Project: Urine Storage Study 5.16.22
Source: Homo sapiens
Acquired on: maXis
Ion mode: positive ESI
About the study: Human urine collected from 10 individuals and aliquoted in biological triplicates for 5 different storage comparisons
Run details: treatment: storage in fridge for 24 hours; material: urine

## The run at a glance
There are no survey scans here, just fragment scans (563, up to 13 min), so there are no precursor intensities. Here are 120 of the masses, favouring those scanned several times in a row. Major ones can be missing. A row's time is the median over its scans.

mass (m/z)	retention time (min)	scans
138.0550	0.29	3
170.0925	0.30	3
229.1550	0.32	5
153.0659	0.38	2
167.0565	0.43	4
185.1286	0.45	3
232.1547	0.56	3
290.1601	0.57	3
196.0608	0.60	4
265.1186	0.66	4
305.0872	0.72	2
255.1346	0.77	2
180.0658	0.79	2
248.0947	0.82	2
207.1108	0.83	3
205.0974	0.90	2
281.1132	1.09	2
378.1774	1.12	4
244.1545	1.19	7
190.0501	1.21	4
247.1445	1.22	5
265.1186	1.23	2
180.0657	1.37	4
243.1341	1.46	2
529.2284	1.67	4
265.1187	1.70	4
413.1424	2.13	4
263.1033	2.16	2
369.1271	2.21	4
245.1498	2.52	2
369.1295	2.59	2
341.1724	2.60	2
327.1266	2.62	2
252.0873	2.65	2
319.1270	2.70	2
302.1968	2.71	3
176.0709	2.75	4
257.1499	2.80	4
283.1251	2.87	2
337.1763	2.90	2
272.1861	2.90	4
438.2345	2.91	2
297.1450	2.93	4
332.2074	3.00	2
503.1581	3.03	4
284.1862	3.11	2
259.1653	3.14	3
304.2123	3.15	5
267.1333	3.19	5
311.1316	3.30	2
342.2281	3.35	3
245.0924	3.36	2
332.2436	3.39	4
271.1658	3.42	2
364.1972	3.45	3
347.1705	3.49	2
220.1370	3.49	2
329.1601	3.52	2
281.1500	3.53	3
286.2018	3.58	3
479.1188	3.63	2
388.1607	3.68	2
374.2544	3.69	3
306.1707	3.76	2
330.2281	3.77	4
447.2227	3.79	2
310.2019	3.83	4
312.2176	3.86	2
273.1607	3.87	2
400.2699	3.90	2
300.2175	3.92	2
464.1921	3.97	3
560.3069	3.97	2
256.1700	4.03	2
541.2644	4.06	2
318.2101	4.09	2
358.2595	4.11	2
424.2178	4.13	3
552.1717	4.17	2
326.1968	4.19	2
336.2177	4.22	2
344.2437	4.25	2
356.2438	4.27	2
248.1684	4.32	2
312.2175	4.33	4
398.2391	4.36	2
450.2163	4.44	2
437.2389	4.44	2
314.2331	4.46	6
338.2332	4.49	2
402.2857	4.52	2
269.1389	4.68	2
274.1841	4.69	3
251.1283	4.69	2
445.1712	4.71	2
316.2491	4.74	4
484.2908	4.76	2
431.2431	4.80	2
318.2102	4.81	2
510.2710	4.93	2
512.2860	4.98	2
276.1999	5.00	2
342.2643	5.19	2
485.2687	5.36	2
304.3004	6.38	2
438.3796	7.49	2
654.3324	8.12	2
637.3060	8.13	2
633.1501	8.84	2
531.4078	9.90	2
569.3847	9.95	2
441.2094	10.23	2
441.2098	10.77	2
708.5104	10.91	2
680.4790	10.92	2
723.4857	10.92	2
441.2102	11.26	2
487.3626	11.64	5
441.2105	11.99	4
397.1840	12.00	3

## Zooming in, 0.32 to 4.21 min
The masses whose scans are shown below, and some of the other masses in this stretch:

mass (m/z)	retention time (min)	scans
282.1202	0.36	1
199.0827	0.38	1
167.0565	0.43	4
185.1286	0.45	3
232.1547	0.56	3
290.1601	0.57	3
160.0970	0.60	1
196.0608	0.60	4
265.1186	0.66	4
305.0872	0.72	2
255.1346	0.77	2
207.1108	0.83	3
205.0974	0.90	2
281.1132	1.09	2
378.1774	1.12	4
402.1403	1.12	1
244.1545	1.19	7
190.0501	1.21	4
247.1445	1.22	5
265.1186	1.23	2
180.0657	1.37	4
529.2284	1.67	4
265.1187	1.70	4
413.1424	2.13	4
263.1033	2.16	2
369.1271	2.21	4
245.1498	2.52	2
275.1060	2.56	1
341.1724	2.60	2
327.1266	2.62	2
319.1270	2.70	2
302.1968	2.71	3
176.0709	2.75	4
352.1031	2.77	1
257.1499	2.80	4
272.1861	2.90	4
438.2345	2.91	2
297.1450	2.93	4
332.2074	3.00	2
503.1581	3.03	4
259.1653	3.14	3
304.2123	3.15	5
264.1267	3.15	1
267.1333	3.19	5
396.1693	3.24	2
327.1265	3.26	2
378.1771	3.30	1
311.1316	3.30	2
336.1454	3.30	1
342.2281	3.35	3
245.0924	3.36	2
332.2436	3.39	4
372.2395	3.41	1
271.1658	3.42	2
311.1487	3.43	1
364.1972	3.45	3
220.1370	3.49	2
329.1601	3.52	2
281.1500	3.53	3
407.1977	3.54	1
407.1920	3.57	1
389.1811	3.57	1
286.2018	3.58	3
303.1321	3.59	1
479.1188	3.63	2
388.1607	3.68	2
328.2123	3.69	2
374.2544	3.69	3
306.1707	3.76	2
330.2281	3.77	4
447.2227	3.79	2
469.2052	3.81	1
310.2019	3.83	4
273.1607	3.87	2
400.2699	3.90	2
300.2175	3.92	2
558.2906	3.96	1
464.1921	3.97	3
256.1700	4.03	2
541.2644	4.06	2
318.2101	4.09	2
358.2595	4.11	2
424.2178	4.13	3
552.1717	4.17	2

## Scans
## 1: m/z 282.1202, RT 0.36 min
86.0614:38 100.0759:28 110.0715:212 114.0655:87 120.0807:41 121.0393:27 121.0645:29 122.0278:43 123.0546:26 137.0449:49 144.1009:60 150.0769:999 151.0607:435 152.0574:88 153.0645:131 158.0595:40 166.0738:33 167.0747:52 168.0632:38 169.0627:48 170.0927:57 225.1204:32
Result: Peaks explained: 151.0607 C6H7N4O+, 110.0715 C5H8N3+. Ion formula C11H16N5O4+; adduct and structure open.

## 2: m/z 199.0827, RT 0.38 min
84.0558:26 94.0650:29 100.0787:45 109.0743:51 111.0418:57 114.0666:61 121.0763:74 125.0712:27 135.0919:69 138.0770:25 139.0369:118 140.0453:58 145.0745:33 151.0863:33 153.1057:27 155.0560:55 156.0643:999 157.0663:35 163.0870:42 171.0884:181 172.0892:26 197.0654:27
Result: Assigned product ions: 171.0884 C6H11N4O2+, 114.0666 C4H8N3O+. C7H11N4O3+; most likely C7H10N4O3 as [M+H]+. No structure assigned.
Chance of each structure for C7H10N4O3 [M+H]+:
  CN(C=O)c1c(N)[nH]c(=O)n(C)c1=O, p=0.06
  CNc1[nH]c(=O)[nH]c(=O)c1N(C)C=O, p=0.04
  6-Amino-5-(N-methylformylamino)-1-methyluracil, CN(C=O)c1c(N)n(C)c(=O)[nH]c1=O, p=0.04
  other, p=0.86

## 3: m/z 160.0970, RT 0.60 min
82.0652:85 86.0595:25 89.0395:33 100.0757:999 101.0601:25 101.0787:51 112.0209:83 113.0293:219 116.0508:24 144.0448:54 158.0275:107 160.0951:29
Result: Assigned product ions: 100.0757 C5H10NO+, 82.0652 C5H8N+. C7H14NO3+; most likely C7H13NO3 as [M+H]+. No structure assigned.
Chance of each structure for C7H13NO3 [M+H]+:
  C2:0 N-Acyl 5-aminovaleric acid, CC(=O)NCCCCC(=O)O, p=0.38
  3-morpholin-4-ylpropanoic acid, O=C(O)CCN1CCOCC1, p=0.04
  other, p=0.58

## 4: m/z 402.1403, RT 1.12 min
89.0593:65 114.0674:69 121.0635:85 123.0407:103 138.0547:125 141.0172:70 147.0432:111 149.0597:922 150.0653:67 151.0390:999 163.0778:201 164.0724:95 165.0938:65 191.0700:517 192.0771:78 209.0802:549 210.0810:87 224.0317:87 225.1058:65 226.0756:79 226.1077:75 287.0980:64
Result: Fragments: 226.1077 C11H16NO4+, 209.0802 C11H13O4+, 191.0700 C11H11O3+, 151.0390 C8H7O3+, 149.0597 C9H9O2+, 147.0432 C9H7O2+. C17H24NO10+; most likely C17H20O10 as [M+NH4]+. No structure assigned.

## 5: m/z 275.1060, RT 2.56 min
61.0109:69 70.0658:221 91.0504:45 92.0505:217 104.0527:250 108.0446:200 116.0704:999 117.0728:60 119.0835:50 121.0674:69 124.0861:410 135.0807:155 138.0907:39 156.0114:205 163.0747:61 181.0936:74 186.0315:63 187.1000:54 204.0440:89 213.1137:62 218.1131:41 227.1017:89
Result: Fragment formulas: 116.0704 C5H10NO2+, 104.0527 C4H10NS+, 70.0658 C4H8N+. C11H19N2O4S+; most likely C11H18N2O4S as [M+H]+. No structure assigned.
Chance of each structure for C11H18N2O4S [M+H]+:
  CSCCC(NC=O)C(=O)N1CCCC1C(=O)O (in silico), p=0.22
  other, p=0.78

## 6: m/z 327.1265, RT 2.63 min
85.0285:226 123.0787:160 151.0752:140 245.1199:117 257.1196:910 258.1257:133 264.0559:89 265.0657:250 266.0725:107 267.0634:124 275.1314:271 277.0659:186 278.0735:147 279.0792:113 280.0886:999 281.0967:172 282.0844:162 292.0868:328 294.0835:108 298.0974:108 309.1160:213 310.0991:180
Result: Assigned product ions: 310.0991 C19H17ClNO+, 309.1160 C19H18ClN2+, 280.0886 C18H15ClN+, 278.0735 C18H13ClN+. C19H20ClN2O+; most likely C19H19ClN2O as [M+H]+. No structure assigned.
Chance of each structure for C19H19ClN2O [M+H]+:
  OC1Cc2cccnc2C(=C2CCNCC2)c2ccc(Cl)cc21, p=0.18
  OC1Cc2cc(Cl)ccc2C(=C2CCNCC2)c2ncccc21, p=0.15
  other, p=0.67

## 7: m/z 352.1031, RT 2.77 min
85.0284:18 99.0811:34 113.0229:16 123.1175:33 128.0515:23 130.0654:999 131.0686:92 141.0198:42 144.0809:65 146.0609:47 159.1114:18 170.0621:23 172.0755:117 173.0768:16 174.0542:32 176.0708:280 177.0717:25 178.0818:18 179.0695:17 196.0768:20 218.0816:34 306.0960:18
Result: Fragment formulas: 176.0708 C10H10NO2+, 130.0654 C9H8N+. C16H18NO8+; most likely C16H17NO8 as [M+H]+. No structure assigned.
Chance of each structure for C16H17NO8 [M+H]+:
  O=C(O)Cc1cn(C2OC(C(=O)O)C(O)C(O)C2O)c2ccccc12 (in silico), p=0.19
  Indolylacetylglucuronide, O=C(Cc1c[nH]c2ccccc12)OC1OC(C(=O)O)C(O)C(O)C1O, p=0.04
  other, p=0.77

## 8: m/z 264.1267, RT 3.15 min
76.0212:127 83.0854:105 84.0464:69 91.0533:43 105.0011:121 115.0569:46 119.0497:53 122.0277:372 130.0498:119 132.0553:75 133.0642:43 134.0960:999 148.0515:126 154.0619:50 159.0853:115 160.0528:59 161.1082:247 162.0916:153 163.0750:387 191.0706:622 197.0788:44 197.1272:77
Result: By mass alone: 134.0960 C9H12N+, 132.0553 C7H6N3+, 130.0498 C5H8NO3+, 83.0854 C6H11+.

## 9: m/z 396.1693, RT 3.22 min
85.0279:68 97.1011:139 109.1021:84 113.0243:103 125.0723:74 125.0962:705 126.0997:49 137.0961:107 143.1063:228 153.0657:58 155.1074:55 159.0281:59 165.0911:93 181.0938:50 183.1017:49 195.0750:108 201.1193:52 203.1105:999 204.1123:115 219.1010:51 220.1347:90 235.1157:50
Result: Peaks explained: 203.1105 C10H19O2S+, 143.1063 C8H15O2+, 137.0961 C9H13O+, 125.0962 C8H13O+, 113.0243 C5H5O3+, 97.1011 C7H13+. Best ion formula, uncertain: C16H30NO8S+.

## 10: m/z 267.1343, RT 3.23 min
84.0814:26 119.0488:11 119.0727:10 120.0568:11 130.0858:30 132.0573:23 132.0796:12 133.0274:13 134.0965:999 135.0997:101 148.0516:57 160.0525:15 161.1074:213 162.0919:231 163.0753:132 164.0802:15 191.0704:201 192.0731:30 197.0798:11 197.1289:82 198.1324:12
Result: Best ion formula, uncertain: C13H19N2O4+. This spectrum alone may not be enough to confirm it.
Chance of each structure for C13H18N2O4 [M+H]+:
  COC(=O)c1cc(NC(CC(C)C)C(=O)O)ccn1, p=0.12
  COC(=O)c1ccc(NC(CC(C)C)C(=O)O)cn1 (in silico), p=0.11
  other, p=0.77

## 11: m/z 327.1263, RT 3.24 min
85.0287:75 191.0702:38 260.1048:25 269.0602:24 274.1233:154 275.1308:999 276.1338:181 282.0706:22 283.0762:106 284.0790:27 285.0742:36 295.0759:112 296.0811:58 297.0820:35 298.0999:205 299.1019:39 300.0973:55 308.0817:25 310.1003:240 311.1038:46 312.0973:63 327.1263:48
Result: Peaks explained: 310.1003 C19H17ClNO+, 298.0999 C18H17ClNO+. C19H20ClN2O+; most likely C19H19ClN2O as [M+H]+. No structure assigned.

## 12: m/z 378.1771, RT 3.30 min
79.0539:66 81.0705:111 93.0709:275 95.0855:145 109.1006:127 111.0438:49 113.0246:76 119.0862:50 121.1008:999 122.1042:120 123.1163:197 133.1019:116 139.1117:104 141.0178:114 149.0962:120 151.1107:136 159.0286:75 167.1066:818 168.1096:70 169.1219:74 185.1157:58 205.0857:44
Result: Peaks explained: 167.1066 C10H15O2+, 123.1163 C9H15+, 121.1008 C9H13+, 93.0709 C7H9+. C16H28NO9+; most likely C16H24O9 as [M+NH4]+. No structure assigned.

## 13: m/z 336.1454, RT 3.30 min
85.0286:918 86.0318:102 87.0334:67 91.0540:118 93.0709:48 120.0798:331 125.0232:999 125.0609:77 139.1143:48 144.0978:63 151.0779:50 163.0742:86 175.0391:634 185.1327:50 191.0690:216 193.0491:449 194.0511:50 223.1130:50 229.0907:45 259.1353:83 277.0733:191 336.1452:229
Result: Assigned ions: 193.0491 C10H9O4+, 185.1327 C14H17+, 175.0391 C10H7O3+, 125.0232 C6H5O3+, 91.0540 C7H7+, 85.0286 C4H5O2+. Ion formula C17H22NO6+; adduct and structure open.

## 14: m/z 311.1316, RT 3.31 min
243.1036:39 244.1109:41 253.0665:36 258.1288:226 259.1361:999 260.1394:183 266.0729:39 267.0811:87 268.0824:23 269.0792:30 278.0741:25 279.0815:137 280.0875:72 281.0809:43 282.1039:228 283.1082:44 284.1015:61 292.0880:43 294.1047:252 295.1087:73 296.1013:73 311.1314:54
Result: Assigned ions: 294.1047 C19H17ClN+, 282.1039 C18H17ClN+. Likely Desloratadine, Clc1ccc2c(c1)CCc1cccnc1C2=C1CCNCC1 (C19H19ClN2, [M+H]+). Class: Benzazepines.
Chance of each structure for C19H19ClN2 [M+H]+:
  Desloratadine, Clc1ccc2c(c1)CCc1cccnc1C2=C1CCNCC1, p=0.83
  Clc1ccc2c(c1)CCc1ccncc1C2=C1CCNCC1, p=0.04
  other, p=0.13

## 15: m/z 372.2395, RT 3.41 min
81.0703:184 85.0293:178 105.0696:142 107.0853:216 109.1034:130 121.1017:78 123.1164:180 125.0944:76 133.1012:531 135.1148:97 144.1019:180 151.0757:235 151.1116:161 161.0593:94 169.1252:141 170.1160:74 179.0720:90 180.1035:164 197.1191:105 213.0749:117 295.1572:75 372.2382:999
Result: Assigned product ions: 151.0757 C9H11O2+, 133.1012 C10H13+, 107.0853 C8H11+, 81.0703 C6H9+. C19H34NO6+; most likely C19H33NO6 as [M+H]+. No structure assigned.

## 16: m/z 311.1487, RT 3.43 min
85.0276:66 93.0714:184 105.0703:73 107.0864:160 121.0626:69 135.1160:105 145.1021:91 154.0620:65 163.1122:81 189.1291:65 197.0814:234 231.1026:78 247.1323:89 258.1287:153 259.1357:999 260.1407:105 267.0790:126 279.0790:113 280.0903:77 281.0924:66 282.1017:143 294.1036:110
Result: Ion formula C16H23O6+; adduct and structure open. A better scan would help confirm this. Some main peaks are unassigned, so the spectrum may be mixed.

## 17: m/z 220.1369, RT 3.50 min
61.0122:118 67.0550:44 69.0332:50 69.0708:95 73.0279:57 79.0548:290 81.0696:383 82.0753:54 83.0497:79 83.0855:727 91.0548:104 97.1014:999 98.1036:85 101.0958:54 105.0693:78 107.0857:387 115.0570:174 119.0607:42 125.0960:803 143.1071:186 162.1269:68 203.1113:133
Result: Best ion formula, uncertain: C10H22NO2S+. This spectrum alone may not be enough to confirm it.

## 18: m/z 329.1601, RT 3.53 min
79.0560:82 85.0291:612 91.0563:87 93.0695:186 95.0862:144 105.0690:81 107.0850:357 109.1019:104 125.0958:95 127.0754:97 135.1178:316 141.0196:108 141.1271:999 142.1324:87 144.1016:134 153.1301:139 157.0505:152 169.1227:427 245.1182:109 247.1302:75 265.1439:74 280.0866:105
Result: Fragment formulas: 141.1271 C9H17O+, 85.0291 C4H5O2+. Ion formula C16H25O7+; adduct and structure open.

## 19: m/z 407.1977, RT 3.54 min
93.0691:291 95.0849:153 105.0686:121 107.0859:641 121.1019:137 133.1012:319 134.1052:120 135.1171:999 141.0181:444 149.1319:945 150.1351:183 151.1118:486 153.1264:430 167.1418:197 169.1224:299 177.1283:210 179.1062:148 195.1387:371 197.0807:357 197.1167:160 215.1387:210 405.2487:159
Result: By mass alone: 169.1224 C10H17O2+, 151.1118 C10H15O+, 135.1171 C10H15+, 133.1012 C10H13+, 107.0859 C8H11+.

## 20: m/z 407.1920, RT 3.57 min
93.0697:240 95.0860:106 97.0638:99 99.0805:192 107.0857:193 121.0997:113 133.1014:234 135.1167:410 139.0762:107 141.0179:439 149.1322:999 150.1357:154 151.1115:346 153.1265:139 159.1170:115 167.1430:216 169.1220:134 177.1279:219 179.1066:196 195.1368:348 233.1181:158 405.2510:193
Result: Assigned product ions: 151.1115 C10H15O+, 149.1322 C11H17+, 141.0179 C6H5O4+, 135.1167 C10H15+. C18H31O10+; most likely C18H30O10 as [M+H]+. No structure assigned.

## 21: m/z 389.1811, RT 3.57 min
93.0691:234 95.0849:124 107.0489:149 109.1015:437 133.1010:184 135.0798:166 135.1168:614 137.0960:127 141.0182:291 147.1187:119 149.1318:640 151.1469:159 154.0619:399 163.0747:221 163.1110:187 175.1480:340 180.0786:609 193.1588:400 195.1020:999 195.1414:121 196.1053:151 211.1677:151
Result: By mass alone: 137.0960 C9H13O+, 135.1168 C10H15+, 133.1010 C10H13+, 109.1015 C8H13+, 107.0489 C7H7O+.

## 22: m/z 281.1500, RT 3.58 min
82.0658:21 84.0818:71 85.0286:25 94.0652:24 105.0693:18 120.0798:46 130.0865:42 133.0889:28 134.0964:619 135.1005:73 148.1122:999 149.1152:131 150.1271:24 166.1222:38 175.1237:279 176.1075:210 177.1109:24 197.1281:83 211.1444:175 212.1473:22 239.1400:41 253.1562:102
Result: Fragments: 176.1075 C11H14NO+, 175.1237 C11H15N2+, 148.1122 C10H14N+, 134.0964 C9H12N+. C14H21N2O4+; most likely C14H20N2O4 as [M+H]+. No structure assigned.
Chance of each structure for C14H20N2O4 [M+H]+:
  CC(=O)NC(CCCCn1c(C)ccc1C=O)C(=O)O (in silico), p=0.17
  other, p=0.83

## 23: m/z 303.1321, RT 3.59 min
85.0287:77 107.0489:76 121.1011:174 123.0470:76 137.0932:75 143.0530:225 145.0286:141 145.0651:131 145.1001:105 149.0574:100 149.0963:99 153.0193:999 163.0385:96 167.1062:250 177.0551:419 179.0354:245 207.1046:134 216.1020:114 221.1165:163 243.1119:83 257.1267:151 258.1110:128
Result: Comes out with scan 22, and the two masses fit one molecule, C14H20N2O4, as [M+H]+ there and [M+Na]+ here. The ion is then C14H20N2NaO4+.

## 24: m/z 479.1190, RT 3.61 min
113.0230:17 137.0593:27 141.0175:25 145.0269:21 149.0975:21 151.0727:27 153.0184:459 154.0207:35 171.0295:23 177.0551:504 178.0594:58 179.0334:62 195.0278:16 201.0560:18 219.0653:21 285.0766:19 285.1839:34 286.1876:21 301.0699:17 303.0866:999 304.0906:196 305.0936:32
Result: Assigned product ions: 303.0866 C16H15O6+, 177.0551 C10H9O3+. Ion formula C22H23O12+; adduct and structure open. Class: Flavonoids.

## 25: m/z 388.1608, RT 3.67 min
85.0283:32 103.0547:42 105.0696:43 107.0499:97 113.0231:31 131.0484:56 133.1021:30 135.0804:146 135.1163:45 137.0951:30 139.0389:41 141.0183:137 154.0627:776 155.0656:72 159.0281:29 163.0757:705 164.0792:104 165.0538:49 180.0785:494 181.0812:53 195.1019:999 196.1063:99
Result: Fragment formulas: 195.1019 C11H15O3+, 163.0757 C10H11O2+. C17H26NO9+; most likely C17H22O9 as [M+NH4]+. No structure assigned.
Chance of each structure for C17H22O9 [M+NH4]+:
  C=CCc1cc(OC)c(OC2OC(C(=O)O)C(O)C(O)C2O)c(OC)c1 (in silico), p=0.16
  C=CCc1cc(OC)c(OC)c(OC2OC(C(=O)O)C(O)C(O)C2O)c1 (in silico), p=0.04
  other, p=0.80

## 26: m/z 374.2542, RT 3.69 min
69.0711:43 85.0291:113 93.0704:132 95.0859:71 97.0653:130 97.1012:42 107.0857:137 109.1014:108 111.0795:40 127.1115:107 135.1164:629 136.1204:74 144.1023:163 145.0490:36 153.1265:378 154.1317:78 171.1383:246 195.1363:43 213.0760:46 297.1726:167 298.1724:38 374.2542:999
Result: Fragment formulas: 171.1383 C10H19O2+, 144.1023 C7H14NO2+, 135.1164 C10H15+. C19H36NO6+; most likely C19H35NO6 as [M+H]+. No structure assigned.
Chance of each structure for C19H35NO6 [M+H]+:
  CCCCCC(O)C1CCC(CC(=O)OC(CC(=O)[O-])C[N+](C)(C)C)O1 (in silico), p=0.12
  other, p=0.88

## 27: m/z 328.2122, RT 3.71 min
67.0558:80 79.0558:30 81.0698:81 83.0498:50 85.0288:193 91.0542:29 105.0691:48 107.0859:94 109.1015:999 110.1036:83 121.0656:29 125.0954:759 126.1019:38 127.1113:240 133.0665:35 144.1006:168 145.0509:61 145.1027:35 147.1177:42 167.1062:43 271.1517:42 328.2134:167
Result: Assigned product ions: 127.1113 C8H15O+, 125.0954 C8H13O+, 109.1015 C8H13+. Best ion formula, uncertain: C17H30NO5+.

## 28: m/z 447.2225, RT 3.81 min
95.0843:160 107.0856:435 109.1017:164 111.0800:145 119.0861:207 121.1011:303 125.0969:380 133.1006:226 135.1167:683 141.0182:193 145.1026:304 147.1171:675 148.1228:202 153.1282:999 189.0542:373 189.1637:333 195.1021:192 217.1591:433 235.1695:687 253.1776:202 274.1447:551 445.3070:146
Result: Fragment formulas: 235.1695 C15H23O2+, 153.1282 C10H17O+. Ion formula C21H35O10+; adduct and structure open.

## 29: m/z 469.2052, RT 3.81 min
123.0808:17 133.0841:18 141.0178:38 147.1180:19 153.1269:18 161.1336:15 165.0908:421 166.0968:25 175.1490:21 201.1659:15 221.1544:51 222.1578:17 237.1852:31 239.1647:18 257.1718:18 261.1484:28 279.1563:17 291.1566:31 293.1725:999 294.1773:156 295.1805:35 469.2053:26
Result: Ion formula C21H34NaO10+; adduct and structure open. This ion alone may not settle the call.

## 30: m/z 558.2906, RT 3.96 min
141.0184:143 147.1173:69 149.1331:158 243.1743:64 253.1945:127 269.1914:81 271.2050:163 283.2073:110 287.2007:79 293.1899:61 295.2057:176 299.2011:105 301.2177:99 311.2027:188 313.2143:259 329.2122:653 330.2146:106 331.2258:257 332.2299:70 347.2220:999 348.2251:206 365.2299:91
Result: Peaks explained: 347.2220 C21H31O4+, 329.2122 C21H29O3+, 295.2057 C21H27O+, 271.2050 C19H27O+. C27H44NO11+; most likely C27H40O11 as [M+NH4]+. No structure assigned.
Chance of each structure for C27H40O11 [M+NH4]+:
  CC12CCC(OC3OC(C(=O)O)C(O)C(O)C3O)CC1CCC1C2C(=O)CC2(C)C1CCC2(O)C(=O)CO, p=0.19
  CC12CCC(O)CC1CCC1C2C(=O)CC2(C)C1CCC2(O)C(=O)COC1OC(C(=O)O)C(O)C(O)C1O, p=0.19
  Tetrahydroaldosterone-3-glucuronide, CC12CCC(OC3OC(C(=O)O)C(O)C(O)C3O)CC1CCC1C2C2CC3(C(O)O2)C(C(=O)CO)CCC13, p=0.03
  other, p=0.59

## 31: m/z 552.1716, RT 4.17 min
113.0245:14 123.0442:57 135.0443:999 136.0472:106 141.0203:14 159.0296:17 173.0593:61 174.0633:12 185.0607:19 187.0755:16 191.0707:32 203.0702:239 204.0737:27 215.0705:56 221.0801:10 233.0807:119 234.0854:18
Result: Fragments: 233.0807 C13H13O4+, 203.0702 C12H11O3+, 135.0443 C8H7O2+. C25H30NO13+; most likely C25H26O13 as [M+NH4]+. No structure assigned.

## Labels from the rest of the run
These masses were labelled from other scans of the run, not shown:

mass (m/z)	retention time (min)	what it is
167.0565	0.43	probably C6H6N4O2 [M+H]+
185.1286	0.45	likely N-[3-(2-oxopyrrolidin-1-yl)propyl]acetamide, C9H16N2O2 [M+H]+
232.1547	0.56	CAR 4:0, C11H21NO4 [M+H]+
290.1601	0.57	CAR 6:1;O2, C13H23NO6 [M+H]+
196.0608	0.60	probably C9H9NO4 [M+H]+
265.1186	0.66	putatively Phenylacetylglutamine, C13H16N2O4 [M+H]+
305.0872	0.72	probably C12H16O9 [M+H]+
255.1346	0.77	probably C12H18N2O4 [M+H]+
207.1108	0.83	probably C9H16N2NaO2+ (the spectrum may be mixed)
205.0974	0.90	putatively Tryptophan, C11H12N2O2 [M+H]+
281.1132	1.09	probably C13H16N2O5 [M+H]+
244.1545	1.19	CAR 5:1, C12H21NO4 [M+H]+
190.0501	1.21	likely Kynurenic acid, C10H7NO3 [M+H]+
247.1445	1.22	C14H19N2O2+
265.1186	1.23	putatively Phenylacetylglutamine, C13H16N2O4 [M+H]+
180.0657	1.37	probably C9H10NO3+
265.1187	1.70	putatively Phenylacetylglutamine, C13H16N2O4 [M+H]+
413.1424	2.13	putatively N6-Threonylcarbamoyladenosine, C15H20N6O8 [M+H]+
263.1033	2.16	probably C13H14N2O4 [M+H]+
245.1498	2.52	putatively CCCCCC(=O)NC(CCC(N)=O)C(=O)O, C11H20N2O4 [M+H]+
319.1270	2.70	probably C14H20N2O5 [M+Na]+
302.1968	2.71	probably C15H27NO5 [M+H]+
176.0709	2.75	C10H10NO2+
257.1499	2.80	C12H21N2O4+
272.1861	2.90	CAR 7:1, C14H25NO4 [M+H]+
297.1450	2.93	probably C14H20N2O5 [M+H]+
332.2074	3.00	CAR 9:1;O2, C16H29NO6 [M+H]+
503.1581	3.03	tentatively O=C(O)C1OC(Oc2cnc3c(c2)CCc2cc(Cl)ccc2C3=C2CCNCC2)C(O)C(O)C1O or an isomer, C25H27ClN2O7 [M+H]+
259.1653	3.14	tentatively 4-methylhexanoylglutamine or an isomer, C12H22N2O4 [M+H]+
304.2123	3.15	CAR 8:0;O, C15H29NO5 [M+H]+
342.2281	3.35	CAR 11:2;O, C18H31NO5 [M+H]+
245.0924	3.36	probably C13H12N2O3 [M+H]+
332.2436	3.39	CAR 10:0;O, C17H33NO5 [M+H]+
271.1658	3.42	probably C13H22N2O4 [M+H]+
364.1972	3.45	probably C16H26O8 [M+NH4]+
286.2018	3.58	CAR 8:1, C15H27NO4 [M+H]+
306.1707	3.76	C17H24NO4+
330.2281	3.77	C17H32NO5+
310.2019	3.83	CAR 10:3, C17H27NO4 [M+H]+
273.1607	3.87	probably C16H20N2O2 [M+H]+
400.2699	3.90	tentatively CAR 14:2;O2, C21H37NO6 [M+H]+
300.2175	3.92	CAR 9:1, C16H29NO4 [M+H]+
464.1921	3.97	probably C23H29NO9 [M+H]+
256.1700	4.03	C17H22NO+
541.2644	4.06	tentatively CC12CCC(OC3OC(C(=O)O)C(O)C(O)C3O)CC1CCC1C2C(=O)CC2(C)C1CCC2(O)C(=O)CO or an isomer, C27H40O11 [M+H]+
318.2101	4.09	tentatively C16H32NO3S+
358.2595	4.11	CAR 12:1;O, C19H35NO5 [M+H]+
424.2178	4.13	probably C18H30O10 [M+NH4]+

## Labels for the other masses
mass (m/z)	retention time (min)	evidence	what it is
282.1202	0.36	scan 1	C11H16N5O4+
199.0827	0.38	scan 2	probably C7H10N4O3 [M+H]+
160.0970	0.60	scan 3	probably C7H13NO3 [M+H]+
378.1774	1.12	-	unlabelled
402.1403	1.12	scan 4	probably C17H20O10 [M+NH4]+
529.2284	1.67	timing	probably [2M+H]+ of the molecule that gives 265.1187 (putatively Phenylacetylglutamine)
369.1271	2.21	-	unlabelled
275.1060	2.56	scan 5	probably C11H18N2O4S [M+H]+
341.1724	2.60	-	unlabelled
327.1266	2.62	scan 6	probably C19H19ClN2O [M+H]+
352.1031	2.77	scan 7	probably C16H17NO8 [M+H]+
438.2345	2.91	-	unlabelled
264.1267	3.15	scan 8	unlabelled
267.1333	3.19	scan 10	tentatively C13H19N2O4+
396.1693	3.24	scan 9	tentatively C16H30NO8S+
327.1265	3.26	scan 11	probably C19H19ClN2O [M+H]+
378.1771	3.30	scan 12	probably C16H24O9 [M+NH4]+
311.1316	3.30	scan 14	likely Desloratadine, C19H19ClN2 [M+H]+
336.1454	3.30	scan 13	C17H22NO6+
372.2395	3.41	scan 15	probably C19H33NO6 [M+H]+
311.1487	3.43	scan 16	probably C16H23O6+ (the spectrum may be mixed)
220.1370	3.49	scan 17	tentatively C10H22NO2S+
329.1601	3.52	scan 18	C16H25O7+
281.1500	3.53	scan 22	probably C14H20N2O4 [M+H]+
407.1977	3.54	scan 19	unlabelled
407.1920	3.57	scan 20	probably C18H30O10 [M+H]+
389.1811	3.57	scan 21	unlabelled
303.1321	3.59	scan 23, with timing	probably [M+Na]+ of the molecule that gives 281.1500 (C14H20N2O4)
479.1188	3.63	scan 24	C22H23O12+
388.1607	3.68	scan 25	probably C17H22O9 [M+NH4]+
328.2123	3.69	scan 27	tentatively C17H30NO5+
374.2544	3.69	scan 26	probably C19H35NO6 [M+H]+
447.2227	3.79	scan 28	C21H35O10+
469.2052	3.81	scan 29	probably C21H34NaO10+
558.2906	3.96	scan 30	probably C27H40O11 [M+NH4]+
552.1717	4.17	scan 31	probably C25H26O13 [M+NH4]+

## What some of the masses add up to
- At 1.70 min, 2 masses probably come from one molecule, putatively Phenylacetylglutamine (C13H16N2O4): 265.1187 [M+H]+ and 529.2284 [2M+H]+.
- At 3.53 min, 2 masses probably come from one molecule, C14H20N2O4: 281.1500 [M+H]+ and 303.1321 [M+Na]+.